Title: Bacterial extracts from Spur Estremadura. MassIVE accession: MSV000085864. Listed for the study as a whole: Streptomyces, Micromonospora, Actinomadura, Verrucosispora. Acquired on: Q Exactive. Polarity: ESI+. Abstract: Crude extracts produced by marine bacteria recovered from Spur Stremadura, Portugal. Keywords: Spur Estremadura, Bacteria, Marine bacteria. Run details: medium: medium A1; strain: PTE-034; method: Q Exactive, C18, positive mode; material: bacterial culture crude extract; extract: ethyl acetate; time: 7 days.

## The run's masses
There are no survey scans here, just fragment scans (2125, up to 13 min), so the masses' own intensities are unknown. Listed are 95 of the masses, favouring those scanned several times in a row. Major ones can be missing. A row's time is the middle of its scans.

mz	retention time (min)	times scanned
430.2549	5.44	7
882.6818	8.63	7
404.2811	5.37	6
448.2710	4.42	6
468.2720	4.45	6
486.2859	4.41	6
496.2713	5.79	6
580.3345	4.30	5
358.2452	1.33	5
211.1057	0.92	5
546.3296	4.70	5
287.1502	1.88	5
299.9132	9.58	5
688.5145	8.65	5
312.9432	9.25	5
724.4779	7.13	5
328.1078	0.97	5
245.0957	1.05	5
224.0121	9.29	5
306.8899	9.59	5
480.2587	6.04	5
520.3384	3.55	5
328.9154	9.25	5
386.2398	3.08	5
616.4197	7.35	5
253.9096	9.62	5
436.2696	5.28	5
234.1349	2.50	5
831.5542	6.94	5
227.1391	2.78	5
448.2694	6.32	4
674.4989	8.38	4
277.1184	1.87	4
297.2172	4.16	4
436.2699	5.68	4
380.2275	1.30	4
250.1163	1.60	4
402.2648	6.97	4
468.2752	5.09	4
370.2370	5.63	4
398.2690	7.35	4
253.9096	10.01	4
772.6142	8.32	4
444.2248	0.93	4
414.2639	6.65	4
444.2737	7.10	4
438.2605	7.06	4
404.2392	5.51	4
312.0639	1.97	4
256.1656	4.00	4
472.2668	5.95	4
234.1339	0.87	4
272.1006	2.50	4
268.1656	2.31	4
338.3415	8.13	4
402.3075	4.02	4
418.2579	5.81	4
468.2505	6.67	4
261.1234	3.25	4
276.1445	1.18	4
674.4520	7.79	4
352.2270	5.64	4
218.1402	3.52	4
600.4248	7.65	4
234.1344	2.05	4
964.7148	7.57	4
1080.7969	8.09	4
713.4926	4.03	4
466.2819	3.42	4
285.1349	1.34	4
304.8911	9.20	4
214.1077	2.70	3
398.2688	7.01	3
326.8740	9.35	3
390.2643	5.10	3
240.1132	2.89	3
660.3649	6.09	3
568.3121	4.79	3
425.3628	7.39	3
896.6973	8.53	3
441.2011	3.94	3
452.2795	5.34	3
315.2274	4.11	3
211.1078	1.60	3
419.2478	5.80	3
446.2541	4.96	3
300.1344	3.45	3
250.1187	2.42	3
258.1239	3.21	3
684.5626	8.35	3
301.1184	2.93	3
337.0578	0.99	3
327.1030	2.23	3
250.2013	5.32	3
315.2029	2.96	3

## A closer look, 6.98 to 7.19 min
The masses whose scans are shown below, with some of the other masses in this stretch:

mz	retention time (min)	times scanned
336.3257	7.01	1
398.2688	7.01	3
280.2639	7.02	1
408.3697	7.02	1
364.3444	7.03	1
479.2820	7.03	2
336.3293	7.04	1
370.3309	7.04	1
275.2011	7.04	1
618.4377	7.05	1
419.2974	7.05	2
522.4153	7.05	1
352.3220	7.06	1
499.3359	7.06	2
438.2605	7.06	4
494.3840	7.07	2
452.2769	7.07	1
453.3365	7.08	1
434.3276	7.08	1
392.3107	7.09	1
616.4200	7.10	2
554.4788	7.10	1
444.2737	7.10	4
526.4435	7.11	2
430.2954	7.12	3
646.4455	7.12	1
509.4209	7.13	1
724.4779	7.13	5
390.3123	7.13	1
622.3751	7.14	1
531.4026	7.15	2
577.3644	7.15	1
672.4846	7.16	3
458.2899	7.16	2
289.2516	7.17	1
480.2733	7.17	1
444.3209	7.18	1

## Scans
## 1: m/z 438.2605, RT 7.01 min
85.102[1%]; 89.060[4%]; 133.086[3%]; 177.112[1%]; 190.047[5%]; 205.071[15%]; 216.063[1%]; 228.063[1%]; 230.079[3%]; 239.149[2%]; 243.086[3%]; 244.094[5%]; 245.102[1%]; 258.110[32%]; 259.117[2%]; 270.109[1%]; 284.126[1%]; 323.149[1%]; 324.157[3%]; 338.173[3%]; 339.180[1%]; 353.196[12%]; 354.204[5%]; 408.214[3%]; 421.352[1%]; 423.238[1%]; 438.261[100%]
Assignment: [M+Na]+ of C25H37NO4; best candidate, uncertain: Piericidin-A1-CD, CC=C(C)C(O)C(C)C=C(C)C=CCC(C)=CCc1[nH]c(OC)c(OC)c(=O)c1C.
Chance of each structure for C25H37NO4 [M+Na]+: 51% Piericidin-A1-CD, CC=C(C)C(O)C(C)C=C(C)C=CCC(C)=CCc1[nH]c(OC)c(OC)c(=O)c1C; 9% CC=C(C)C(O)C(C)C=CC(C)=CCC(C)=CCc1[nH]c(OC)c(OC)c(=O)c1C; 5% CC=CC(OC)C(C)C=C(C)C=CCC(C)=CCc1[nH]c(OC)c(OC)c(=O)c1C; 35% not listed
Annotated peaks: 190.047 C8H9NNaO3+; 205.071 C9H12NNaO3+•; 230.079 C11H13NNaO3+; 244.094 C12H15NNaO3+; 258.110 C13H17NNaO3+; 270.109 C14H17NNaO3+; 324.157 C18H23NNaO3+; 338.173 C19H25NNaO3+; 353.196 C20H28NNaO3+•; 354.204 C20H29NNaO3+ (loss of C5H8O); 408.214 C23H31NNaO4+ (loss of C2H6); 438.261 C25H37NNaO4+ precursor

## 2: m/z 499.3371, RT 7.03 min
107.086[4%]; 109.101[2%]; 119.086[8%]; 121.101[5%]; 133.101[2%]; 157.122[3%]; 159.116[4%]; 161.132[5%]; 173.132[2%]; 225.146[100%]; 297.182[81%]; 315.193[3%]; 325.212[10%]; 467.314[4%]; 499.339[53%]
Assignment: Best ion formula, uncertain: C29H48NaO5+. Another ion of the same compound would help confirm this.
Annotated peaks: 107.086 C8H11+; 119.086 C9H11+; 121.101 C9H13+; 161.132 C12H17+; 225.146 C11H22NaO3+; 297.182 C18H26NaO2+; 467.314 C28H44NaO4+ (loss of CH4O); 499.339 C29H48NaO5+ precursor

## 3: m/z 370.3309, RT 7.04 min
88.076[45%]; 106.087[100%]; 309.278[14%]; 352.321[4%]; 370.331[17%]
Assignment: Probably FA 18:1 amide of diethanolamine, C22H43NO3, as [M+H]+.
Annotated peaks: 88.076 C4H10NO+; 106.087 C4H12NO2+; 309.278 C20H37O2+ (loss of C2H7NO); 370.331 C22H44NO3+ precursor

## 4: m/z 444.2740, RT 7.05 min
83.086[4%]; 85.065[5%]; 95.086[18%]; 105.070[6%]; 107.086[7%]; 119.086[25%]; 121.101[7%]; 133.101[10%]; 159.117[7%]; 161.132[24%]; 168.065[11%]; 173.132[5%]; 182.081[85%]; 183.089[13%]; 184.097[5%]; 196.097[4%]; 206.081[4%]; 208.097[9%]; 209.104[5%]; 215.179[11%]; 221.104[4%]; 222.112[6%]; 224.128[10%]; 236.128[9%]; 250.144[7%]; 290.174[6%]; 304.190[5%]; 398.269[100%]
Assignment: C26H38NO5+; most likely C26H37NO5 as [M+H]+. No structure assigned. Class: Prenol lipids.
Annotated peaks: 85.065 C5H9O+; 95.086 C7H11+; 105.070 C8H9+; 107.086 C8H11+; 119.086 C9H11+; 121.101 C9H13+; 133.101 C10H13+; 159.117 C12H15+; 161.132 C12H17+; 168.065 C8H10NO3+; 173.132 C13H17+; 182.081 C9H12NO3+; 183.089 C9H13NO3+•; 184.097 C9H14NO3+; 196.097 C10H14NO3+; 208.097 C11H14NO3+; 215.179 C16H23+; 222.112 C12H16NO3+; 224.128 C12H18NO3+; 236.128 C13H18NO3+; 250.144 C14H20NO3+; 290.174 C17H24NO3+; 304.190 C18H26NO3+; 398.269 C25H36NO3+ (loss of CH2O2)

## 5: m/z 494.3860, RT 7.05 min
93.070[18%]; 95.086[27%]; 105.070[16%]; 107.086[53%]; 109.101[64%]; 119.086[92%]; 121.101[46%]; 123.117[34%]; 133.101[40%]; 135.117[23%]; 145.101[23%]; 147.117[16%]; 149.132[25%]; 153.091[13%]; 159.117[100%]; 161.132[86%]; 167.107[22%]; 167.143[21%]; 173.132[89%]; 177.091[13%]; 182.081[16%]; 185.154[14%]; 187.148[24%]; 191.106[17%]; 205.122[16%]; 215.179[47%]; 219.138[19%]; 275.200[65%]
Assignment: C29H52NO5+; most likely C29H48O5 as [M+NH4]+. No structure assigned.
Annotated peaks: 93.070 C7H9+; 95.086 C7H11+; 105.070 C8H9+; 107.086 C8H11+; 109.101 C8H13+; 119.086 C9H11+; 121.101 C9H13+; 123.117 C9H15+; 133.101 C10H13+; 135.117 C10H15+; 145.101 C11H13+; 147.117 C11H15+; 149.132 C11H17+; 153.091 C9H13O2+; 159.117 C12H15+; 161.132 C12H17+; 167.107 C10H15O2+; 167.143 C11H19O+; 173.132 C13H17+; 177.091 C11H13O2+; 182.081 C9H12NO3+; 185.154 C11H21O2+; 187.148 C14H19+; 191.106 C12H15O2+; 205.122 C13H17O2+; 215.179 C16H23+; 219.138 C14H19O2+; 275.200 C18H27O2+

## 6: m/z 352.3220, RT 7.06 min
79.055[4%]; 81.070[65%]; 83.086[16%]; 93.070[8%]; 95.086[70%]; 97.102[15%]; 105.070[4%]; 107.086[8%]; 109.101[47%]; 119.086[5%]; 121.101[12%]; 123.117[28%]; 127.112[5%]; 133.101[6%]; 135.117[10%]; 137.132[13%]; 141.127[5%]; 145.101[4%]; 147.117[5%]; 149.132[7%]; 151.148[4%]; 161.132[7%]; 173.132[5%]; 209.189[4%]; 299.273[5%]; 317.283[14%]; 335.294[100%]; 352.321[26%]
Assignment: Tentatively the lipid FA 22:3 (C22H38O2, [M+NH4]+).
Annotated peaks: 79.055 C6H7+; 81.070 C6H9+; 83.086 C6H11+; 93.070 C7H9+; 95.086 C7H11+; 97.102 C7H13+; 107.086 C8H11+; 109.101 C8H13+; 119.086 C9H11+; 121.101 C9H13+; 123.117 C9H15+; 127.112 C8H15O+; 133.101 C10H13+; 135.117 C10H15+; 137.132 C10H17+; 141.127 C9H17O+; 147.117 C11H15+; 149.132 C11H17+; 151.148 C11H19+; 161.132 C12H17+; 173.132 C13H17+; 299.273 C22H35+ (loss of 2 H2O + NH3); 317.283 C22H37O+ (loss of H2O + NH3); 335.294 C22H39O2+ (loss of NH3); 352.321 C22H42NO2+ precursor

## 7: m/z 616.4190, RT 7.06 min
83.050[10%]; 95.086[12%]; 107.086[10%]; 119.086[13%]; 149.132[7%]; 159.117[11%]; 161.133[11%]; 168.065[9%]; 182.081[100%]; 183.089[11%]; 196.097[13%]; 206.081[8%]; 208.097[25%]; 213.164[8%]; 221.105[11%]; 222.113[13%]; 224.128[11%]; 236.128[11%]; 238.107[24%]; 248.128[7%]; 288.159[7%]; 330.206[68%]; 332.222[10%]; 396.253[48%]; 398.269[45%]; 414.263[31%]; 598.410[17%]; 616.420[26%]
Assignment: Best ion formula, uncertain: C36H58NO7+.
Annotated peaks: 83.050 C5H7O+; 95.086 C7H11+; 107.086 C8H11+; 119.086 C9H11+; 149.132 C11H17+; 159.117 C12H15+; 161.133 C12H17+; 168.065 C8H10NO3+; 182.081 C9H12NO3+; 183.089 C9H13NO3+•; 196.097 C10H14NO3+; 206.081 C11H12NO3+; 208.097 C11H14NO3+; 213.164 C16H21+; 221.105 C12H15NO3+•; 222.113 C12H16NO3+; 224.128 C12H18NO3+; 236.128 C13H18NO3+; 238.107 C12H16NO4+; 248.128 C14H18NO3+; 288.159 C17H22NO3+; 330.206 C20H28NO3+; 332.222 C20H30NO3+; 396.253 C25H34NO3+; 398.269 C25H36NO3+; 414.263 C25H36NO4+; 598.410 C36H56NO6+ (loss of H2O); 616.420 C36H58NO7+ precursor

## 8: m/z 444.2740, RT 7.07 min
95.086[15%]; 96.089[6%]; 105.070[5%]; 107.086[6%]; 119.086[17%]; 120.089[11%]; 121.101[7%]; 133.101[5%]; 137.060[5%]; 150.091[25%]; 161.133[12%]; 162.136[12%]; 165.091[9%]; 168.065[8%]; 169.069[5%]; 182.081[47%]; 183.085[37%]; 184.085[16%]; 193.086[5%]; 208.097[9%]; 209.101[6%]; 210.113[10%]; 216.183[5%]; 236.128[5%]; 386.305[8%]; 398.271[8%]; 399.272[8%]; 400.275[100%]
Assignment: Ion formula C26H38NO5+; adduct and structure open. A better scan would help confirm this. Some main peaks are unassigned, so the spectrum may be mixed.

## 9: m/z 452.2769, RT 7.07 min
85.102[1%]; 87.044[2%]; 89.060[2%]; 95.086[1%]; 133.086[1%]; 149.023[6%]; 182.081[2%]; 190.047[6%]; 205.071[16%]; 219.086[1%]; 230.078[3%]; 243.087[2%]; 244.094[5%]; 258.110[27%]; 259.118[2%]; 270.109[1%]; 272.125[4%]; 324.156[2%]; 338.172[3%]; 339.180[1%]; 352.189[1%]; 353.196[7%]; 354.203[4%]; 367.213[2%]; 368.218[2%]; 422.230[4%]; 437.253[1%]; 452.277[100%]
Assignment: Best ion formula, uncertain: C26H39NNaO4+.
Chance of each structure for C26H39NO4 [M+Na]+: 37% Piericidin B, CC=C(C)C(OC)C(C)C=C(C)C=CCC(C)=CCc1nc(OC)c(OC)c(O)c1C; 6% Piericidin A5, CCC=C(C)C(O)C(C)C=C(C)C=CCC(C)=CCc1[nH]c(OC)c(OC)c(=O)c1C; 6% Piericidin-A2, CC=C(C)C(O)C(C)C=C(C)C=C(C)CC(C)=CCc1nc(OC)c(OC)c(O)c1C; 3% CC=C(C)C(O)C(C)C=C(C=CCC(C)=CCc1[nH]c(OC)c(OC)c(=O)c1C)CC; 48% not listed
Annotated peaks: 87.044 C4H7O2+; 149.023 C8H5O3+; 182.081 C9H12NO3+; 190.047 C8H9NNaO3+; 205.071 C9H12NNaO3+•; 230.078 C11H13NNaO3+; 244.094 C12H15NNaO3+; 258.110 C13H17NNaO3+; 270.109 C14H17NNaO3+; 272.125 C14H19NNaO3+; 324.156 C18H23NNaO3+; 338.172 C19H25NNaO3+; 352.189 C20H27NNaO3+; 353.196 C20H28NNaO3+•; 354.203 C20H29NNaO3+ (loss of C6H10O); 368.218 C21H31NNaO3+ (loss of C5H8O); 422.230 C24H33NNaO4+ (loss of C2H6); 452.277 C26H39NNaO4+ precursor

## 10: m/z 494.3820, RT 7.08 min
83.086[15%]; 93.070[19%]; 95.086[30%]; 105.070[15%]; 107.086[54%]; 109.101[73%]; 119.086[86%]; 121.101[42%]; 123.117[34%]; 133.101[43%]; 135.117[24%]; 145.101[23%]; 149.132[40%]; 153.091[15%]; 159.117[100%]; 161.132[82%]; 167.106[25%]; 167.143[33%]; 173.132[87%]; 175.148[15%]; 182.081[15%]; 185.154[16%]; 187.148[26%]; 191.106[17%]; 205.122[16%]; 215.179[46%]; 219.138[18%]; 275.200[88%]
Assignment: C29H52NO5+; most likely C29H48O5 as [M+NH4]+. No structure assigned.
Annotated peaks: 83.086 C6H11+; 93.070 C7H9+; 95.086 C7H11+; 105.070 C8H9+; 107.086 C8H11+; 109.101 C8H13+; 119.086 C9H11+; 121.101 C9H13+; 123.117 C9H15+; 133.101 C10H13+; 135.117 C10H15+; 145.101 C11H13+; 149.132 C11H17+; 153.091 C9H13O2+; 159.117 C12H15+; 161.132 C12H17+; 167.106 C10H15O2+; 167.143 C11H19O+; 173.132 C13H17+; 175.148 C13H19+; 182.081 C9H12NO3+; 185.154 C11H21O2+; 187.148 C14H19+; 191.106 C12H15O2+; 205.122 C13H17O2+; 215.179 C16H23+; 219.138 C14H19O2+; 275.200 C18H27O2+

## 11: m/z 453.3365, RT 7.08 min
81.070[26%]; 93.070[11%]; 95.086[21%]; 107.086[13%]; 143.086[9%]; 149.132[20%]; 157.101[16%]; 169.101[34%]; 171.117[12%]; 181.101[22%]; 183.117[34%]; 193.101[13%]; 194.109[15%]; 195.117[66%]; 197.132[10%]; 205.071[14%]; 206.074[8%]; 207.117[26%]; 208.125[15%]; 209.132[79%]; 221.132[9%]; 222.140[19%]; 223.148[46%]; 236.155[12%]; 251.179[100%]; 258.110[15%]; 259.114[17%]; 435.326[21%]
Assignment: Best ion formula, uncertain: C30H45O3+.
Annotated peaks: 81.070 C6H9+; 93.070 C7H9+; 95.086 C7H11+; 107.086 C8H11+; 143.086 C11H11+; 149.132 C11H17+; 157.101 C12H13+; 169.101 C13H13+; 171.117 C13H15+; 181.101 C14H13+; 183.117 C14H15+; 193.101 C15H13+; 194.109 C15H14+•; 195.117 C15H15+; 197.132 C15H17+; 207.117 C16H15+; 208.125 C16H16+•; 209.132 C16H17+; 221.132 C17H17+; 222.140 C17H18+•; 223.148 C17H19+; 236.155 C18H20+•; 251.179 C19H23+; 435.326 C30H43O2+ (loss of H2O)

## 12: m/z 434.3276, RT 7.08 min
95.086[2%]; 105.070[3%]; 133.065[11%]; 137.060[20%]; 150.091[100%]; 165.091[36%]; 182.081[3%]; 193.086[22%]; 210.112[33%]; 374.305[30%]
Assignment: C26H44NO4+; most likely C26H43NO4 as [M+H]+. No structure assigned.
Chance of each structure for C26H43NO4 [M+H]+: 7% 2-(hexadecanoylamino)-3-(4-methoxyphenyl)propanoic acid, CCCCCCCCCCCCCCCC(=O)NC(Cc1ccc(OC)cc1)C(=O)O (in silico); 5% CCCCCCCCCCCCCCC(=O)NC(Cc1ccc(OC)cc1)C(=O)OC (in silico); 88% not listed
Annotated peaks: 133.065 C9H9O+; 137.060 C8H9O2+; 150.091 C9H12NO+; 165.091 C10H13O2+; 193.086 C11H13O3+; 210.112 C11H16NO3+; 374.305 C24H40NO2+ (loss of C2H4O2)

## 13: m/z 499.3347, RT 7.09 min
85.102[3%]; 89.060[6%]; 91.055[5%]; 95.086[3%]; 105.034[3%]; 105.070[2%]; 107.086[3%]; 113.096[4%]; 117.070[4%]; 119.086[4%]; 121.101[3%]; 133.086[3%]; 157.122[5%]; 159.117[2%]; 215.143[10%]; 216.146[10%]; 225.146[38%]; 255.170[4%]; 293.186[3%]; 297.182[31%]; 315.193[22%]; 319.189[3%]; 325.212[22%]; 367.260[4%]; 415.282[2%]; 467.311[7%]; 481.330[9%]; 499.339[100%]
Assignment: Comes out with scan 5, and the two masses fit one molecule, C29H48O5, as [M+NH4]+ there and [M+Na]+ here. Going by this scan only: Mass differences fit CH4O to 467.311. Fragments with one fitting formula: 159.117 C12H15+, 121.101 C9H13+, 119.086 C9H11+, 117.070 C9H9+, 107.086 C8H11+, 105.070 C8H9+, 95.086 C7H11+, 91.055 C7H7+, 89.060 C4H9O2+, 85.102 C6H13+. Often a marker: 89.060 (polyethylene glycol unit); isomers are possible.

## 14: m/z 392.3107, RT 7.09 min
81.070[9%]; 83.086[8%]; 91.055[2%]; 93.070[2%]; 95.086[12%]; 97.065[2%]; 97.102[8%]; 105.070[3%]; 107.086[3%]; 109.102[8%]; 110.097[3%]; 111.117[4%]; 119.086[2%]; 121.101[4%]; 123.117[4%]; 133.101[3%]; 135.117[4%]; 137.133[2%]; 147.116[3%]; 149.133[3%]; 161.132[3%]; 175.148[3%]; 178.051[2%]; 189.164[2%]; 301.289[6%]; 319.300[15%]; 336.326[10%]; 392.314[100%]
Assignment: Comes out with scan 3, and together they fit one molecule, C22H43NO3, as [M+H]+ there and [M+Na]+ here. Going by this scan only: Fragments with one fitting formula: 161.132 C12H17+, 149.133 C11H17+, 147.116 C11H15+, 137.133 C10H17+, 135.117 C10H15+, 133.101 C10H13+, 123.117 C9H15+, 121.101 C9H13+, 119.086 C9H11+, 111.117 C8H15+, 110.097 C7H12N+, 109.102 C8H13+, 107.086 C8H11+, 105.070 C8H9+, 97.102 C7H13+, 97.065 C6H9O+, 95.086 C7H11+, 93.070 C7H9+, 91.055 C7H7+, 83.086 C6H11+, 81.070 C6H9+.

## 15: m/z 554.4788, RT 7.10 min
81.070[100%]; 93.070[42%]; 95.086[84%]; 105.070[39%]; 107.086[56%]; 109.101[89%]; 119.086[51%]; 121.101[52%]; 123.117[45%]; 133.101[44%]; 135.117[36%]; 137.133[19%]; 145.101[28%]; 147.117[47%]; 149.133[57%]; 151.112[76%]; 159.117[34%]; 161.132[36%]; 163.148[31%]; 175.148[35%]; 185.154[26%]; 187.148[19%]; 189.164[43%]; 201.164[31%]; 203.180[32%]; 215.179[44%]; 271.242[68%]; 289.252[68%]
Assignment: Candidate ion formulas, none certain: C33H64NO5+, score 0.83. If right, neutral C33H60O5, [M+NH4]+. Assuming C33H64NO5+: assigned product ions: 289.252 C20H33O+, 271.242 C20H31+, 215.179 C16H23+, 203.180 C15H23+, 201.164 C15H21+, 189.164 C14H21+, 187.148 C14H19+, 185.154 C11H21O2+, 175.148 C13H19+, 163.148 C12H19+, 161.132 C12H17+, 159.117 C12H15+, 151.112 C10H15O+, 149.133 C11H17+, 147.117 C11H15+, 145.101 C11H13+, 137.133 C10H17+, 135.117 C10H15+, 133.101 C10H13+, 123.117 C9H15+, 121.101 C9H13+, 119.086 C9H11+, 109.101 C8H13+, 107.086 C8H11+, 105.070 C8H9+, 95.086 C7H11+, 93.070 C7H9+, 81.070 C6H9+.

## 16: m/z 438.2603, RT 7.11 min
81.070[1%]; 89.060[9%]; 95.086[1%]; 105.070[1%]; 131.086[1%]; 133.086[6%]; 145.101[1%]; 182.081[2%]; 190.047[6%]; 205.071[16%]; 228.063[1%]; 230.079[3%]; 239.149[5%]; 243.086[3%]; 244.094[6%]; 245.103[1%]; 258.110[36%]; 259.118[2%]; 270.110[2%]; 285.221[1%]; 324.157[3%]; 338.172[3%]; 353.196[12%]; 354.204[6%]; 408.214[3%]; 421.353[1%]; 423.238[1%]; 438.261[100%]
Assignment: Likely Piericidin-A1-CD, CC=C(C)C(O)C(C)C=C(C)C=CCC(C)=CCc1[nH]c(OC)c(OC)c(=O)c1C or a close isomer (C25H37NO4, [M+Na]+).
Chance of each structure for C25H37NO4 [M+Na]+: 50% Piericidin-A1-CD, CC=C(C)C(O)C(C)C=C(C)C=CCC(C)=CCc1[nH]c(OC)c(OC)c(=O)c1C; 9% CC=C(C)C(O)C(C)C=CC(C)=CCC(C)=CCc1[nH]c(OC)c(OC)c(=O)c1C; 5% CC=CC(OC)C(C)C=C(C)C=CCC(C)=CCc1[nH]c(OC)c(OC)c(=O)c1C; 36% not listed
Annotated peaks: 81.070 C6H9+; 182.081 C9H12NO3+; 190.047 C8H9NNaO3+; 205.071 C9H12NNaO3+•; 230.079 C11H13NNaO3+; 244.094 C12H15NNaO3+; 258.110 C13H17NNaO3+; 270.110 C14H17NNaO3+; 324.157 C18H23NNaO3+; 338.172 C19H25NNaO3+; 353.196 C20H28NNaO3+•; 354.204 C20H29NNaO3+ (loss of C5H8O); 408.214 C23H31NNaO4+ (loss of C2H6); 438.261 C25H37NNaO4+ precursor

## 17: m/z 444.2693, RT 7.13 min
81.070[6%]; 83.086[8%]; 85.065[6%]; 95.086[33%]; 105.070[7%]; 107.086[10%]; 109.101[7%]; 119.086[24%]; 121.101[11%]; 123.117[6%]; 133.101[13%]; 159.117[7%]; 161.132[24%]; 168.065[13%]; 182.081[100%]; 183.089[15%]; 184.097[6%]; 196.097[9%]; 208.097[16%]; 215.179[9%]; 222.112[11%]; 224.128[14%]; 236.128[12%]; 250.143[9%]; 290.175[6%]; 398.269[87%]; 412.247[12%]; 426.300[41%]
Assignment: Fragments with one fitting formula: 161.132 C12H17+, 159.117 C12H15+, 133.101 C10H13+, 123.117 C9H15+, 121.101 C9H13+, 119.086 C9H11+, 109.101 C8H13+, 107.086 C8H11+, 105.070 C8H9+, 95.086 C7H11+, 85.065 C5H9O+, 83.086 C6H11+, 81.070 C6H9+.

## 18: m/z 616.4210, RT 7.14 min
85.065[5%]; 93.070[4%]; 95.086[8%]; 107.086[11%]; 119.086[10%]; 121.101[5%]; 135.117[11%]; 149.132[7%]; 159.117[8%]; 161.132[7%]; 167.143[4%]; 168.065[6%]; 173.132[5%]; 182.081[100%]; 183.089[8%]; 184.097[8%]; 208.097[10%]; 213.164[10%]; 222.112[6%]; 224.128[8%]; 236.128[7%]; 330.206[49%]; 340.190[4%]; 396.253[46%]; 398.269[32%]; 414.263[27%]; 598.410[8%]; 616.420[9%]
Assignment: Best ion formula, uncertain: C36H58NO7+.
Annotated peaks: 85.065 C5H9O+; 93.070 C7H9+; 95.086 C7H11+; 107.086 C8H11+; 119.086 C9H11+; 121.101 C9H13+; 135.117 C10H15+; 149.132 C11H17+; 159.117 C12H15+; 161.132 C12H17+; 167.143 C11H19O+; 168.065 C8H10NO3+; 173.132 C13H17+; 182.081 C9H12NO3+; 184.097 C9H14NO3+; 208.097 C11H14NO3+; 213.164 C16H21+; 222.112 C12H16NO3+; 224.128 C12H18NO3+; 236.128 C13H18NO3+; 330.206 C20H28NO3+; 340.190 C21H26NO3+; 396.253 C25H34NO3+; 398.269 C25H36NO3+; 414.263 C25H36NO4+; 598.410 C36H56NO6+ (loss of H2O); 616.420 C36H58NO7+ precursor

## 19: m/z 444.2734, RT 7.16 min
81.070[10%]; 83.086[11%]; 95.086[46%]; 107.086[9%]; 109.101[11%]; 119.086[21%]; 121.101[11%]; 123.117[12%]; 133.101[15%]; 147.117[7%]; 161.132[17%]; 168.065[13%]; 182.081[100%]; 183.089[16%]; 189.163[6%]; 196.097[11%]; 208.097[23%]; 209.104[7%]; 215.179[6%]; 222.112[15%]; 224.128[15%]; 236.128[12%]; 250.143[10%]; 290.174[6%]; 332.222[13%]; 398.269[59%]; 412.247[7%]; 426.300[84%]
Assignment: C26H38NO5+; most likely C26H37NO5 as [M+H]+. No structure assigned. Class: Prenol lipids.
Annotated peaks: 81.070 C6H9+; 83.086 C6H11+; 95.086 C7H11+; 107.086 C8H11+; 109.101 C8H13+; 119.086 C9H11+; 121.101 C9H13+; 123.117 C9H15+; 133.101 C10H13+; 147.117 C11H15+; 161.132 C12H17+; 168.065 C8H10NO3+; 182.081 C9H12NO3+; 183.089 C9H13NO3+•; 189.163 C14H21+; 196.097 C10H14NO3+; 208.097 C11H14NO3+; 215.179 C16H23+; 222.112 C12H16NO3+; 224.128 C12H18NO3+; 236.128 C13H18NO3+; 250.143 C14H20NO3+; 290.174 C17H24NO3+; 332.222 C20H30NO3+; 398.269 C25H36NO3+ (loss of CH2O2); 412.247 C25H34NO4+ (loss of CH4O)

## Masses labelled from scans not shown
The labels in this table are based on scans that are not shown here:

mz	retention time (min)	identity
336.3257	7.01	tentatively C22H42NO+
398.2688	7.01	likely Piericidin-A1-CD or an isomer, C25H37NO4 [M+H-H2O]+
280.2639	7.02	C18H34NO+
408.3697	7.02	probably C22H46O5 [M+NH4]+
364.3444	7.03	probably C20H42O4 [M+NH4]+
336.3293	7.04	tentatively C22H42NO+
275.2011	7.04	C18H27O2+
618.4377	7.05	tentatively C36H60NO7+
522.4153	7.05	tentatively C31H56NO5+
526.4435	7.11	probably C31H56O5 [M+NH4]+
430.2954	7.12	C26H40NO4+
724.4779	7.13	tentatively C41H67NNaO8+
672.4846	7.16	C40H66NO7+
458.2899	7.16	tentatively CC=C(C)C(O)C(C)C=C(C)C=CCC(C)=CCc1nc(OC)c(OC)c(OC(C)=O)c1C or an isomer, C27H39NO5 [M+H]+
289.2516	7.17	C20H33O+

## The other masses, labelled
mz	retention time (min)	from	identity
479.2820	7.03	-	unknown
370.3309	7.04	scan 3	likely FA 18:1 amide of diethanolamine, C22H43NO3 [M+H]+, usually a lab contaminant
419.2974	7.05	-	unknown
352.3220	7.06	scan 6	tentatively FA 22:3, C22H38O2 [M+NH4]+
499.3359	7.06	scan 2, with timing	probably [M+Na]+ of the molecule that gives 494.3840 (C29H48O5)
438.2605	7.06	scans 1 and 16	likely Piericidin-A1-CD or an isomer, C25H37NO4 [M+Na]+
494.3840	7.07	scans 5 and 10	probably C29H48O5 [M+NH4]+
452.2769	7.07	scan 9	tentatively C26H39NNaO4+
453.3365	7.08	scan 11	tentatively C30H45O3+
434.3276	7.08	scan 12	probably C26H43NO4 [M+H]+
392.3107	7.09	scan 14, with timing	probably [M+Na]+ of the molecule that gives 370.3309 (likely FA 18:1 amide of diethanolamine), usually a lab contaminant
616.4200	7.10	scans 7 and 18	tentatively C36H58NO7+
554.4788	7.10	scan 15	unknown
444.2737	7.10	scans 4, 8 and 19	probably C26H37NO5 [M+H]+
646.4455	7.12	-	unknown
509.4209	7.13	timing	probably [M+H]+ of the molecule that gives 526.4435 (C31H56O5)
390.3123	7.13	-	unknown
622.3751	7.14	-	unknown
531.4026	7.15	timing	probably [M+Na]+ of the molecule that gives 526.4435 (C31H56O5)
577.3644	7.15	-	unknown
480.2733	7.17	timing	probably [M+Na]+ of the molecule that gives 458.2899 (C27H39NO5)
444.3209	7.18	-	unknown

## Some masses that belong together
- At 7.04 min, 2 masses probably come from one molecule, likely FA 18:1 amide of diethanolamine (C22H43NO3), usually a lab contaminant: 370.3309 [M+H]+ and 392.3107 [M+Na]+.
- At 7.07 min, 2 masses probably come from one molecule, C29H48O5: 494.3840 [M+NH4]+ and 499.3359 [M+Na]+.
- At 7.11 min, 3 masses probably come from one molecule, C31H56O5: 526.4435 [M+NH4]+, 509.4209 [M+H]+ and 531.4026 [M+Na]+.
- At 7.16 min, 2 masses probably come from one molecule, tentatively CC=C(C)C(O)C(C)C=C(C)C=CCC(C)=CCc1nc(OC)c(OC)c(OC(C)=O)c1C or an isomer (C27H39NO5): 458.2899 [M+H]+ and 480.2733 [M+Na]+.